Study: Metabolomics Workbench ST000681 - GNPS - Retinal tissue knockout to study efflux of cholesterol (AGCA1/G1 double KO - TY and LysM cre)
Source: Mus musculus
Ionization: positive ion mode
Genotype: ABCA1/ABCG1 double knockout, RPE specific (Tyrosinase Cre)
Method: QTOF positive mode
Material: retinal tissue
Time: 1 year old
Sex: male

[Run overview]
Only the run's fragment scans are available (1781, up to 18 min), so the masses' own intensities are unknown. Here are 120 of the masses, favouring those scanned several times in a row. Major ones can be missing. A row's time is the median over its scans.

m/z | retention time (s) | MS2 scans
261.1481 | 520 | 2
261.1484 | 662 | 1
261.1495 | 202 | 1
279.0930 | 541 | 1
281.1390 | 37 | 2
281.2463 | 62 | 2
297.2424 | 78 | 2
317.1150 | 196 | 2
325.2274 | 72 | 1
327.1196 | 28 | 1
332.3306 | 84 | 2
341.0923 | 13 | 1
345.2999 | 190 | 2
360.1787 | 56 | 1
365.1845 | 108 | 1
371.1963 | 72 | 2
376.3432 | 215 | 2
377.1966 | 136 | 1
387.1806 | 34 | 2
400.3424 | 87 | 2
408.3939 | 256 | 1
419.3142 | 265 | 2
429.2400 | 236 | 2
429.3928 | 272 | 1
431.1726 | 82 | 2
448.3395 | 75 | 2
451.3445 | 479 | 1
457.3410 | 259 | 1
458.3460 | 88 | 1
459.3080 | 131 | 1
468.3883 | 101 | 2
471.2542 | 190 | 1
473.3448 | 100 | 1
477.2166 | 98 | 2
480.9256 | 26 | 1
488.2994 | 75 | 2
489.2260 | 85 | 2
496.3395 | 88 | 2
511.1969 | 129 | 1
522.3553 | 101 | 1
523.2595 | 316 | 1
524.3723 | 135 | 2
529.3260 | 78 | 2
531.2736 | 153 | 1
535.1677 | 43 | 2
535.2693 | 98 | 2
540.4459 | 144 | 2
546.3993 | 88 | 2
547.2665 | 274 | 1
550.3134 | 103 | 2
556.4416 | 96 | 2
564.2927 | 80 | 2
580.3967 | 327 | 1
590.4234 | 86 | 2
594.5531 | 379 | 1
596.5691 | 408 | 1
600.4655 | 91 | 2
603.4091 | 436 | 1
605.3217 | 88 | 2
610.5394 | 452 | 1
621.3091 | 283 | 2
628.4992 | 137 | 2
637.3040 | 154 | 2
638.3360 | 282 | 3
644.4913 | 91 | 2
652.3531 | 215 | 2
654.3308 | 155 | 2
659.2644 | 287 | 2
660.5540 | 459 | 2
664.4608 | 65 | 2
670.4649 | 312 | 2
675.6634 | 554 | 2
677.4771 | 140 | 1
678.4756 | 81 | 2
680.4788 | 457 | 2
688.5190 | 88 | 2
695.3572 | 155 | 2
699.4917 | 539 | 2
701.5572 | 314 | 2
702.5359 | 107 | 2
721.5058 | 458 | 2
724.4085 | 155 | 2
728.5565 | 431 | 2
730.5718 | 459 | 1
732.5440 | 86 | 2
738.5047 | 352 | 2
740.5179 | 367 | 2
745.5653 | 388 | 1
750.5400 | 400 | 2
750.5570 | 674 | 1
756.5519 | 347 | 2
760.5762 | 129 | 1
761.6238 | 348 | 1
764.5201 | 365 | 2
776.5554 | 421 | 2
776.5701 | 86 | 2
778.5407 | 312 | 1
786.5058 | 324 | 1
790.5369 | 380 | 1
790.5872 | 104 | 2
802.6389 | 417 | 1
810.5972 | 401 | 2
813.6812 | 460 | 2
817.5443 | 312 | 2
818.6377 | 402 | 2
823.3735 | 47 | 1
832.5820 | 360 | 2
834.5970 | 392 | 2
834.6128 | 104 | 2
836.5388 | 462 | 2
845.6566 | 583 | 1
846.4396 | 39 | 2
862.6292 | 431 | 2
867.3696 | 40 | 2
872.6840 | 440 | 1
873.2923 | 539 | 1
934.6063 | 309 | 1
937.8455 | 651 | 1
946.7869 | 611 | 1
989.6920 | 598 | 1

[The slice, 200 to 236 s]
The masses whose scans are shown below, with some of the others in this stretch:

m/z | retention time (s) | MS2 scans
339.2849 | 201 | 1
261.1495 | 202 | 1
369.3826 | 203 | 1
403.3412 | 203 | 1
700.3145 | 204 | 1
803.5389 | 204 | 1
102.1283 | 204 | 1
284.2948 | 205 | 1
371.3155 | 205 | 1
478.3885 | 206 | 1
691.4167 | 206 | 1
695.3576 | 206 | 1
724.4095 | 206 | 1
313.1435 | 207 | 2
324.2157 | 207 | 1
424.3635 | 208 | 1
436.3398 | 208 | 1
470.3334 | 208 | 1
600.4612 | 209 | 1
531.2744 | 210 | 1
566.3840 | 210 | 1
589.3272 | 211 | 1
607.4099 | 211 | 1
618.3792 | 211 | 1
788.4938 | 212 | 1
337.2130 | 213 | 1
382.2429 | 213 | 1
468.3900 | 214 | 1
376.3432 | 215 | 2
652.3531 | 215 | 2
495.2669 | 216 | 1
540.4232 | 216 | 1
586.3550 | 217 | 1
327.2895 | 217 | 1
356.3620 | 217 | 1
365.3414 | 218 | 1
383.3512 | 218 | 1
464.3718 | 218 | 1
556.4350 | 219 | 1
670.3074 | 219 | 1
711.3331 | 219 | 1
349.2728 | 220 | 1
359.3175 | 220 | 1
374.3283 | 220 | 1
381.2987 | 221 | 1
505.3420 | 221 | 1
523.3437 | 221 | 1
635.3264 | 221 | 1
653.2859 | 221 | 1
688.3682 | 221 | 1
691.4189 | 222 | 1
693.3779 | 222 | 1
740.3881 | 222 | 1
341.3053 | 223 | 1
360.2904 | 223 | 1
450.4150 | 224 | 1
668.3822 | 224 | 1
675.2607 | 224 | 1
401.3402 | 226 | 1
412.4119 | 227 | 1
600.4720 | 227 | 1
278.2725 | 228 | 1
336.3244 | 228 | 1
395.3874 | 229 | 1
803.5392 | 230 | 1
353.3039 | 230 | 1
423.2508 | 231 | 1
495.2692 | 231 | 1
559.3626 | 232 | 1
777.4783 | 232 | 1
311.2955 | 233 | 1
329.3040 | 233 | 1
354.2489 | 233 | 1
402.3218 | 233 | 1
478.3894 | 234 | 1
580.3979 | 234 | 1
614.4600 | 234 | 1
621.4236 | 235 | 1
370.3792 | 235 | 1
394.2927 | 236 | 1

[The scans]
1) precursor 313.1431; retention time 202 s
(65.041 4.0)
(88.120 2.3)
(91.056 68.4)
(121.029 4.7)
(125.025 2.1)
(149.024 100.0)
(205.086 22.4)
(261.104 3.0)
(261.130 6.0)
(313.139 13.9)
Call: Benzyl butyl phthalate, CCCCOC(=O)c1ccccc1C(=O)OCc1ccccc1 or a close isomer (C19H20O4, [M+H]+).
Possible structures for C19H20O4 [M+H]+ (probability): Benzyl butyl phthalate, CCCCOC(=O)c1ccccc1C(=O)OCc1ccccc1, p=0.45; none of these, p=0.55
Peak formulas, by exact mass: 205.086 C12H13O3+; 149.024 C8H5O3+; 121.029 C7H5O2+

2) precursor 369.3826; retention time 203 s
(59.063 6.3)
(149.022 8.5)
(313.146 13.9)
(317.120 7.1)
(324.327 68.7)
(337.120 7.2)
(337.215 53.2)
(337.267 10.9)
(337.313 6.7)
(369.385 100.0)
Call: Ion formula probably C23H49N2O+.

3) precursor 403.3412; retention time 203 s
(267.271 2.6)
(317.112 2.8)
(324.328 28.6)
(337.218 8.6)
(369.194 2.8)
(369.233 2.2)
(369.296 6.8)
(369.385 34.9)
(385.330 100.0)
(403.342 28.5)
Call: Likely formula C23H46O5 ([M+H]+, ion C23H47O5+). This scan alone may not settle the call.
Possible structures for C23H46O5 [M+H]+ (probability): [3-hydroxy-2,2-bis(hydroxymethyl)propyl] octadecanoate, CCCCCCCCCCCCCCCCCC(=O)OCC(CO)(CO)CO, p=0.13; CC(CCC(C(=O)OCC(CO)(CO)CO)C(C)CC(C)(C)C)CC(C)(C)C, p=0.03; none of these, p=0.84
Peak formulas, by exact mass: 403.342 C23H47O5+ (precursor); 385.330 C23H45O4+ (H2O lost)

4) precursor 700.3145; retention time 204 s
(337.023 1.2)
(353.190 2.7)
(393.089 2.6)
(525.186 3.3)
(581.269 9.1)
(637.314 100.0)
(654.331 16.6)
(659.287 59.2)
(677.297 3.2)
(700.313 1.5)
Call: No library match. Ranked ion formulas (unconfirmed): C33H50NO15+, score 0.18.

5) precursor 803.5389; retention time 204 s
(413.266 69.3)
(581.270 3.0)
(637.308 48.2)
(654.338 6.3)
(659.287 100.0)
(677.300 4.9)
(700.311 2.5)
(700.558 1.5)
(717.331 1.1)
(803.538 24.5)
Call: Ion formula probably C48H76NaO8+. This scan alone may not settle the call. Much of the strong signal is not assigned to this ion.

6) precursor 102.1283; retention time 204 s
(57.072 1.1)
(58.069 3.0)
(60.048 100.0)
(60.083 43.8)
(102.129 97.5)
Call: Ion formula probably C6H16N+. Much of the strong signal is not assigned to this ion.

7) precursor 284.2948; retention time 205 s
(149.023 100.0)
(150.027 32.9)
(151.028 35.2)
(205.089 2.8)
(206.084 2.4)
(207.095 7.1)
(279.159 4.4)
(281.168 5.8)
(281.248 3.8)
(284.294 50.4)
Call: Ion formula probably C18H38NO+. Much of the strong signal is not assigned to this ion.

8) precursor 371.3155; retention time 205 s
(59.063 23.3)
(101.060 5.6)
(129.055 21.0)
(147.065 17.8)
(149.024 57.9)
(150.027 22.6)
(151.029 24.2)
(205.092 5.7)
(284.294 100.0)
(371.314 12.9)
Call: Likely formula C22H42O4 ([M+H]+, ion C22H43O4+).

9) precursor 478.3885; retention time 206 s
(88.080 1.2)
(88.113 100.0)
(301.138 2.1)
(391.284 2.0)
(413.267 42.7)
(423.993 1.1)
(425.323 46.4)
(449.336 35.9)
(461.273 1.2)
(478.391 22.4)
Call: Ion formula probably C29H52NO4+. This scan alone may not settle the call. Much of the strong signal is not assigned to this ion.

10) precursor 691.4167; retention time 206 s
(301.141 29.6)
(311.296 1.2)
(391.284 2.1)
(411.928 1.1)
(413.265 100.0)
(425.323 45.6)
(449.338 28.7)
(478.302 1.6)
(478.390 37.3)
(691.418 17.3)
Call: Ion formula probably C40H60NaO8+. This scan alone may not settle the call.
Peak formulas, by exact mass: 691.418 C40H60NaO8+ (precursor); 449.338 C29H46NaO2+; 413.265 C24H38NaO4+; 301.141 C16H22NaO4+

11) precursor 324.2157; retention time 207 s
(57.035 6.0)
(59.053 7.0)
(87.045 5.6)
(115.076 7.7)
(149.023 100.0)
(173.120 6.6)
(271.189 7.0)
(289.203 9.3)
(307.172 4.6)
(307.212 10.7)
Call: Ion formula probably C18H30NO4+.
Peak formulas, by exact mass: 271.189 C15H27O4+ (C3H3N lost); 149.023 C8H5O3+; 115.076 C6H11O2+; 87.045 C4H7O2+; 57.035 C3H5O+

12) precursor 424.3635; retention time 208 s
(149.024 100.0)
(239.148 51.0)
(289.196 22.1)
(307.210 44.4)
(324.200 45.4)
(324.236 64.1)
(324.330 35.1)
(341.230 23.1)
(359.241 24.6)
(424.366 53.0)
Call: Ion formula probably C22H50NO6+.

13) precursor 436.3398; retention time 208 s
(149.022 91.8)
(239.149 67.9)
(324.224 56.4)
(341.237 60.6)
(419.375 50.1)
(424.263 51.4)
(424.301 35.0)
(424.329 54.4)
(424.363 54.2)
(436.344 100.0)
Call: Ion formula probably C26H46NO4+. Much of the strong signal is not assigned to this ion.

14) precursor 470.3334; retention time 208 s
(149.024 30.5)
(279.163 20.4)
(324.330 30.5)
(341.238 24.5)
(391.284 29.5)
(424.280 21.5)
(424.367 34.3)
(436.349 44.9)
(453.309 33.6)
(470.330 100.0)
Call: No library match. No formula scored well. Neutral losses: NH3 to 453.309, H2S to 436.349.

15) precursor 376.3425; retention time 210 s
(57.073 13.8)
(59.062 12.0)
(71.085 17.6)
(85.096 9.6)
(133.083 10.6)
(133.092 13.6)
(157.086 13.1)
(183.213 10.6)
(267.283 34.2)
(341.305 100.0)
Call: Ion formula probably C21H46NO4+. This scan alone may not settle the call.
Peak formulas, by exact mass: 341.305 C21H41O3+ (H2O + NH3 lost); 183.213 C13H27+; 157.086 C8H13O3+; 71.085 C5H11+

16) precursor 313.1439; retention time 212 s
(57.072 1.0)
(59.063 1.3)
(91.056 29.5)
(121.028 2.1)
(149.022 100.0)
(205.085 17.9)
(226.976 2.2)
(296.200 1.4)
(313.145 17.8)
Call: Ion formula C19H21O4+; adduct and structure open. This scan alone may not settle the call.

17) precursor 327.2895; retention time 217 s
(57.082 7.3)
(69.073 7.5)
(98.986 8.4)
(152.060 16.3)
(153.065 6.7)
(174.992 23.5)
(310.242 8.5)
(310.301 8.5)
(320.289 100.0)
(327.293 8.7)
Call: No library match. No formula scored well.

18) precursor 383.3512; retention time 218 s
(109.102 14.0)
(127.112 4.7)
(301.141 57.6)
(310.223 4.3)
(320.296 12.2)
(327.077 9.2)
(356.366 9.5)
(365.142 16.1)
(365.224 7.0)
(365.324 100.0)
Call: Ion formula probably C24H47O3+. This ion alone may not settle the call.

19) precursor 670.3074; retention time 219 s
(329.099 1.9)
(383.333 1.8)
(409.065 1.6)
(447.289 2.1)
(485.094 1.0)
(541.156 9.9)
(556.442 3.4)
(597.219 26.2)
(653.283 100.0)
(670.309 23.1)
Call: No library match. Ranked ion formulas (unconfirmed): C32H48NO14+, score 0.43; C36H45N3NaO8+, score 0.09. Neutral losses: NH3 to 653.283.

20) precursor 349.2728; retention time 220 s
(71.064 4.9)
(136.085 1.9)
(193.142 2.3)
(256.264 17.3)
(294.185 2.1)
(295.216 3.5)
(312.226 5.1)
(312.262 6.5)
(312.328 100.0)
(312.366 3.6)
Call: Ion formula probably C20H38NaO3+. This ion alone may not settle the call. Much of the strong signal is not assigned to this ion.

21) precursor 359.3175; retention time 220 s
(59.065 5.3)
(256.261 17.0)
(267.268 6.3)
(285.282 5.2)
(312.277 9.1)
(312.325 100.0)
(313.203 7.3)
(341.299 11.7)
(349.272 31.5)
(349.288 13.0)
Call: Ion formula C21H43O4+; adduct and structure open. This scan alone may not settle the call. Much of the strong signal is not assigned to this ion.

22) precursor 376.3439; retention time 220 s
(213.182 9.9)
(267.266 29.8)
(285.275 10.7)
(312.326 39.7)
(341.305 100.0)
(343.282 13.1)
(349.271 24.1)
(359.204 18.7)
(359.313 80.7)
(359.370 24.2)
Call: Ion formula probably C21H46NO4+. This scan alone may not settle the call.

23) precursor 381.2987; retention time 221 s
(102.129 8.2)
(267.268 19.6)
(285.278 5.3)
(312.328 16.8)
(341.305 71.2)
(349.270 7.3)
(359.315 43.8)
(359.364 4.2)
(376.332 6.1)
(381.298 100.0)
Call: Ion formula probably C21H42NaO4+. This ion alone may not settle the call.
Peak formulas, by exact mass: 381.298 C21H42NaO4+ (precursor); 349.270 C20H38NaO3+ (CH4O lost); 341.305 C21H41O3+ (HNaO lost); 285.278 C18H37O2+ (C3H5NaO2 lost); 267.268 C18H35O+

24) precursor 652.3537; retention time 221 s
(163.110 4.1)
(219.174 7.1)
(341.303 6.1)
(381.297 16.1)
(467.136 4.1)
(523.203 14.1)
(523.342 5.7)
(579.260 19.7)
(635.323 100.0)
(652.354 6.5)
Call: Ion formula probably C34H56NO7P2+.
Peak formulas, by exact mass: 652.354 C34H56NO7P2+ (precursor); 635.323 C34H53O7P2+ (NH3 lost); 523.203 C26H37O7P2+; 467.136 C22H29O7P2+; 341.303 C21H41O3+; 219.174 C15H23O+

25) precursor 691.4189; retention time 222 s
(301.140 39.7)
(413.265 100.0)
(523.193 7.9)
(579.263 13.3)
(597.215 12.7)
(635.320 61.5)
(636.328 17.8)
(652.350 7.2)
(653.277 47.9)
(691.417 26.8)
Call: Ion formula probably C40H60NaO8+. This scan alone may not settle the call.

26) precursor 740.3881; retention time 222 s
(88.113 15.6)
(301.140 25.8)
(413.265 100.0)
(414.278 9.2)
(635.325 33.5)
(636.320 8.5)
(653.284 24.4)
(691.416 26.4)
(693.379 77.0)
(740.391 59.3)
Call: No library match. Ranked ion formulas (unconfirmed): C34H62NO14S+, score 0.11. Small ions: 88.113 C5H14N+.

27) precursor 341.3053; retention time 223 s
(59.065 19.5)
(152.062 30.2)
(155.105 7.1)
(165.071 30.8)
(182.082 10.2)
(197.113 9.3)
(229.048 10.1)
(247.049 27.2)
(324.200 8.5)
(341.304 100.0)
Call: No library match. No formula scored well.

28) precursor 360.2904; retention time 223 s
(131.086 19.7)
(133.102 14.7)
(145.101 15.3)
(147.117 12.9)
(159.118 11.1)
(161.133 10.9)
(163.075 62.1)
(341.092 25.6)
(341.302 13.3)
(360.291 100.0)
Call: Ion formula C23H38NO2+; adduct and structure open.
Peak formulas, by exact mass: 360.291 C23H38NO2+ (precursor); 163.075 C10H11O2+; 161.133 C12H17+; 159.118 C12H15+; 147.117 C11H15+; 145.101 C11H13+; 133.102 C10H13+; 131.086 C10H11+

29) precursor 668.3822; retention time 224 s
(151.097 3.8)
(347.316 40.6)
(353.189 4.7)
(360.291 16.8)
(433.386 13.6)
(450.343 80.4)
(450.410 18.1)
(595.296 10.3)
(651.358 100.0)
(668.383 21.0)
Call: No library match. No formula scored well. Neutral losses: NH3 to 651.358.

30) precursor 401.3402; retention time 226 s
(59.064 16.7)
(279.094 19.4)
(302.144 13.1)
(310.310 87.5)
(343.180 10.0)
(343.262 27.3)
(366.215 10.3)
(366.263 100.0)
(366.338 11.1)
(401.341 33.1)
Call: Ion formula probably C27H45O2+. This scan alone may not settle the call. Much of the strong signal is not assigned to this ion.

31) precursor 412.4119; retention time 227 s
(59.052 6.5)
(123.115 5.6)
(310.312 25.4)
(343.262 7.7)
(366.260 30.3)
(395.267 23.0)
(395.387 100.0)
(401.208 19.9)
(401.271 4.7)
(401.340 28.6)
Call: Ion formula probably C26H54NO2+.
Peak formulas, by exact mass: 395.387 C26H51O2+ (NH3 lost); 310.312 C20H40NO+

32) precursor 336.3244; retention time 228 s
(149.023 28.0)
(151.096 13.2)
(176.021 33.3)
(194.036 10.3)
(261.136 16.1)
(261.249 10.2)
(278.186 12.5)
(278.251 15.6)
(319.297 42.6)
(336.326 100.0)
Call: Ion formula probably C22H42NO+. This scan alone may not settle the call.

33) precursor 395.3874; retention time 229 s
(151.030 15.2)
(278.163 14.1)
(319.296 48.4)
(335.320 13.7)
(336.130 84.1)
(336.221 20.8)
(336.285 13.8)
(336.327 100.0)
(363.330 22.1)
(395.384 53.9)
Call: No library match. No formula scored well.

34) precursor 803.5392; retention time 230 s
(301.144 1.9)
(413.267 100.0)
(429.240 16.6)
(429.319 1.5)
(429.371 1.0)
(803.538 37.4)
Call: Ion formula probably C48H76NaO8+.
Peak formulas, by exact mass: 803.538 C48H76NaO8+ (precursor); 429.240 C27H34NaO3+

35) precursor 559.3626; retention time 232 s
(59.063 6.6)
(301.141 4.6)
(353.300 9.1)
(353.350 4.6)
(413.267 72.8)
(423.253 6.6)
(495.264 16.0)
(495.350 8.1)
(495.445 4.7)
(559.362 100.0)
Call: Ion formula probably C33H51O7+.
Peak formulas, by exact mass: 559.362 C33H51O7+ (precursor); 495.350 C32H47O4+ (CH2O2 + H2O lost); 413.267 C26H37O4+

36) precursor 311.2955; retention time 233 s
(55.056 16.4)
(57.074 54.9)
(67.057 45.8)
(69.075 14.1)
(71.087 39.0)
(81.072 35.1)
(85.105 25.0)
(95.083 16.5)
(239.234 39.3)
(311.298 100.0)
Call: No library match. No formula scored well.

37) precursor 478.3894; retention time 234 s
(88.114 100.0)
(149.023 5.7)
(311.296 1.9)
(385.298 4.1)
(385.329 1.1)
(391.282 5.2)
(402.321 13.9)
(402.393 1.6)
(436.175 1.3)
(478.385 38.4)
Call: Ion formula probably C29H52NO4+. This scan alone may not settle the call. Much of the strong signal is not assigned to this ion.

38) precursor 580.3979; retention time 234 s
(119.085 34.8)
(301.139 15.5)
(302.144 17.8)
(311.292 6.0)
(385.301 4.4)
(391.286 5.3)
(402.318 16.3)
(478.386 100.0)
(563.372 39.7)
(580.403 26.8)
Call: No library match. Ranked ion formulas (unconfirmed): C31H54N3O7+, score 0.15. Neutral losses: NH3 to 563.372.

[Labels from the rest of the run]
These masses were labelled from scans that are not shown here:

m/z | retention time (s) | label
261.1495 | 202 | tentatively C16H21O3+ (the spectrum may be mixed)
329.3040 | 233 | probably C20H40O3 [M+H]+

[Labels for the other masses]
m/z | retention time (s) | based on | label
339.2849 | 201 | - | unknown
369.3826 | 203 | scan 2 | tentatively C23H49N2O+
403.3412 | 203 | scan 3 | probably C23H46O5 [M+H]+
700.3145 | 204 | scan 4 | unknown
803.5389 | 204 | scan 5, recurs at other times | tentatively C48H76NaO8+ (the spectrum may be mixed) (perhaps background, or a peak's tail)
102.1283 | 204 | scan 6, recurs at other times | tentatively C6H16N+ (the spectrum may be mixed) (perhaps background, or a peak's tail)
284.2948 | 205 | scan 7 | tentatively C18H38NO+ (the spectrum may be mixed)
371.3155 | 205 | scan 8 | probably C22H42O4 [M+H]+
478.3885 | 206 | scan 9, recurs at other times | tentatively C29H52NO4+ (the spectrum may be mixed) (perhaps background, or a peak's tail)
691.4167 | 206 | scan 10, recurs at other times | tentatively C40H60NaO8+ (perhaps background, or a peak's tail)
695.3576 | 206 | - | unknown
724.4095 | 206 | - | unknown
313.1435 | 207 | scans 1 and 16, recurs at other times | Benzyl butyl phthalate or an isomer, C19H20O4 [M+H]+, usually a lab contaminant (perhaps background, or a peak's tail)
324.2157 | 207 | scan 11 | tentatively C18H30NO4+
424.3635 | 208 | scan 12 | tentatively C22H50NO6+
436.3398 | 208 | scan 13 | tentatively C26H46NO4+ (the spectrum may be mixed)
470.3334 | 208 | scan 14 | unknown
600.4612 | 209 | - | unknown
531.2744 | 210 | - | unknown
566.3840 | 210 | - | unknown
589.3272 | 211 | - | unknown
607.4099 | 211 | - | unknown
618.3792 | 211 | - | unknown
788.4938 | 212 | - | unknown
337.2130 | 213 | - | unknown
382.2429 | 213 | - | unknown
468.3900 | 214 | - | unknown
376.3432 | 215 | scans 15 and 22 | tentatively C21H46NO4+
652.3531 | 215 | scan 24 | tentatively C34H56NO7P2+
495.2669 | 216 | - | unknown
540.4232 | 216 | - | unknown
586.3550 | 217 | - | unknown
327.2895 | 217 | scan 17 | unknown
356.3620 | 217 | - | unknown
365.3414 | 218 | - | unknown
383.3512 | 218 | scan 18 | tentatively C24H47O3+
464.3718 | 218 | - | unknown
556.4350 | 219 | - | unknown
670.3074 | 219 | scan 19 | unknown
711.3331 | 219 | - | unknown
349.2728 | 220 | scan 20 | tentatively C20H38NaO3+ (the spectrum may be mixed)
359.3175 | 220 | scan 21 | probably C21H43O4+ (the spectrum may be mixed)
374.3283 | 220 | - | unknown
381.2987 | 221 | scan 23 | tentatively C21H42NaO4+
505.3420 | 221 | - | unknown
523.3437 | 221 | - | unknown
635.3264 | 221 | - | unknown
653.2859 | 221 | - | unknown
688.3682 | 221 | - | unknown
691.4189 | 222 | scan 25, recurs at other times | tentatively C40H60NaO8+ (perhaps background, or a peak's tail)
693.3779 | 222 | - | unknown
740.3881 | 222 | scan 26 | unknown
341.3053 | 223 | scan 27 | unknown
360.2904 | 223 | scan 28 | C23H38NO2+
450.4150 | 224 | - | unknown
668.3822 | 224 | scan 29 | unknown
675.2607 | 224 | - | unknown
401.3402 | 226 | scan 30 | tentatively C27H45O2+ (the spectrum may be mixed)
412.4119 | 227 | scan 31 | tentatively C26H54NO2+
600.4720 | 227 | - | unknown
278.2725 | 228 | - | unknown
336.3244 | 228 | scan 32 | tentatively C22H42NO+
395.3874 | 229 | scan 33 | unknown
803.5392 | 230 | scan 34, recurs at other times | tentatively C48H76NaO8+ (perhaps background, or a peak's tail)
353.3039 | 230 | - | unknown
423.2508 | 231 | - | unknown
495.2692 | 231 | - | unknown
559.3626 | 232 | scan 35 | tentatively C33H51O7+
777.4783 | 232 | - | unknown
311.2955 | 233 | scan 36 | unknown
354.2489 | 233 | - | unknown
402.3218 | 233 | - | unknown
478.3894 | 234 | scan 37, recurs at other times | tentatively C29H52NO4+ (the spectrum may be mixed) (perhaps background, or a peak's tail)
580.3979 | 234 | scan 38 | unknown
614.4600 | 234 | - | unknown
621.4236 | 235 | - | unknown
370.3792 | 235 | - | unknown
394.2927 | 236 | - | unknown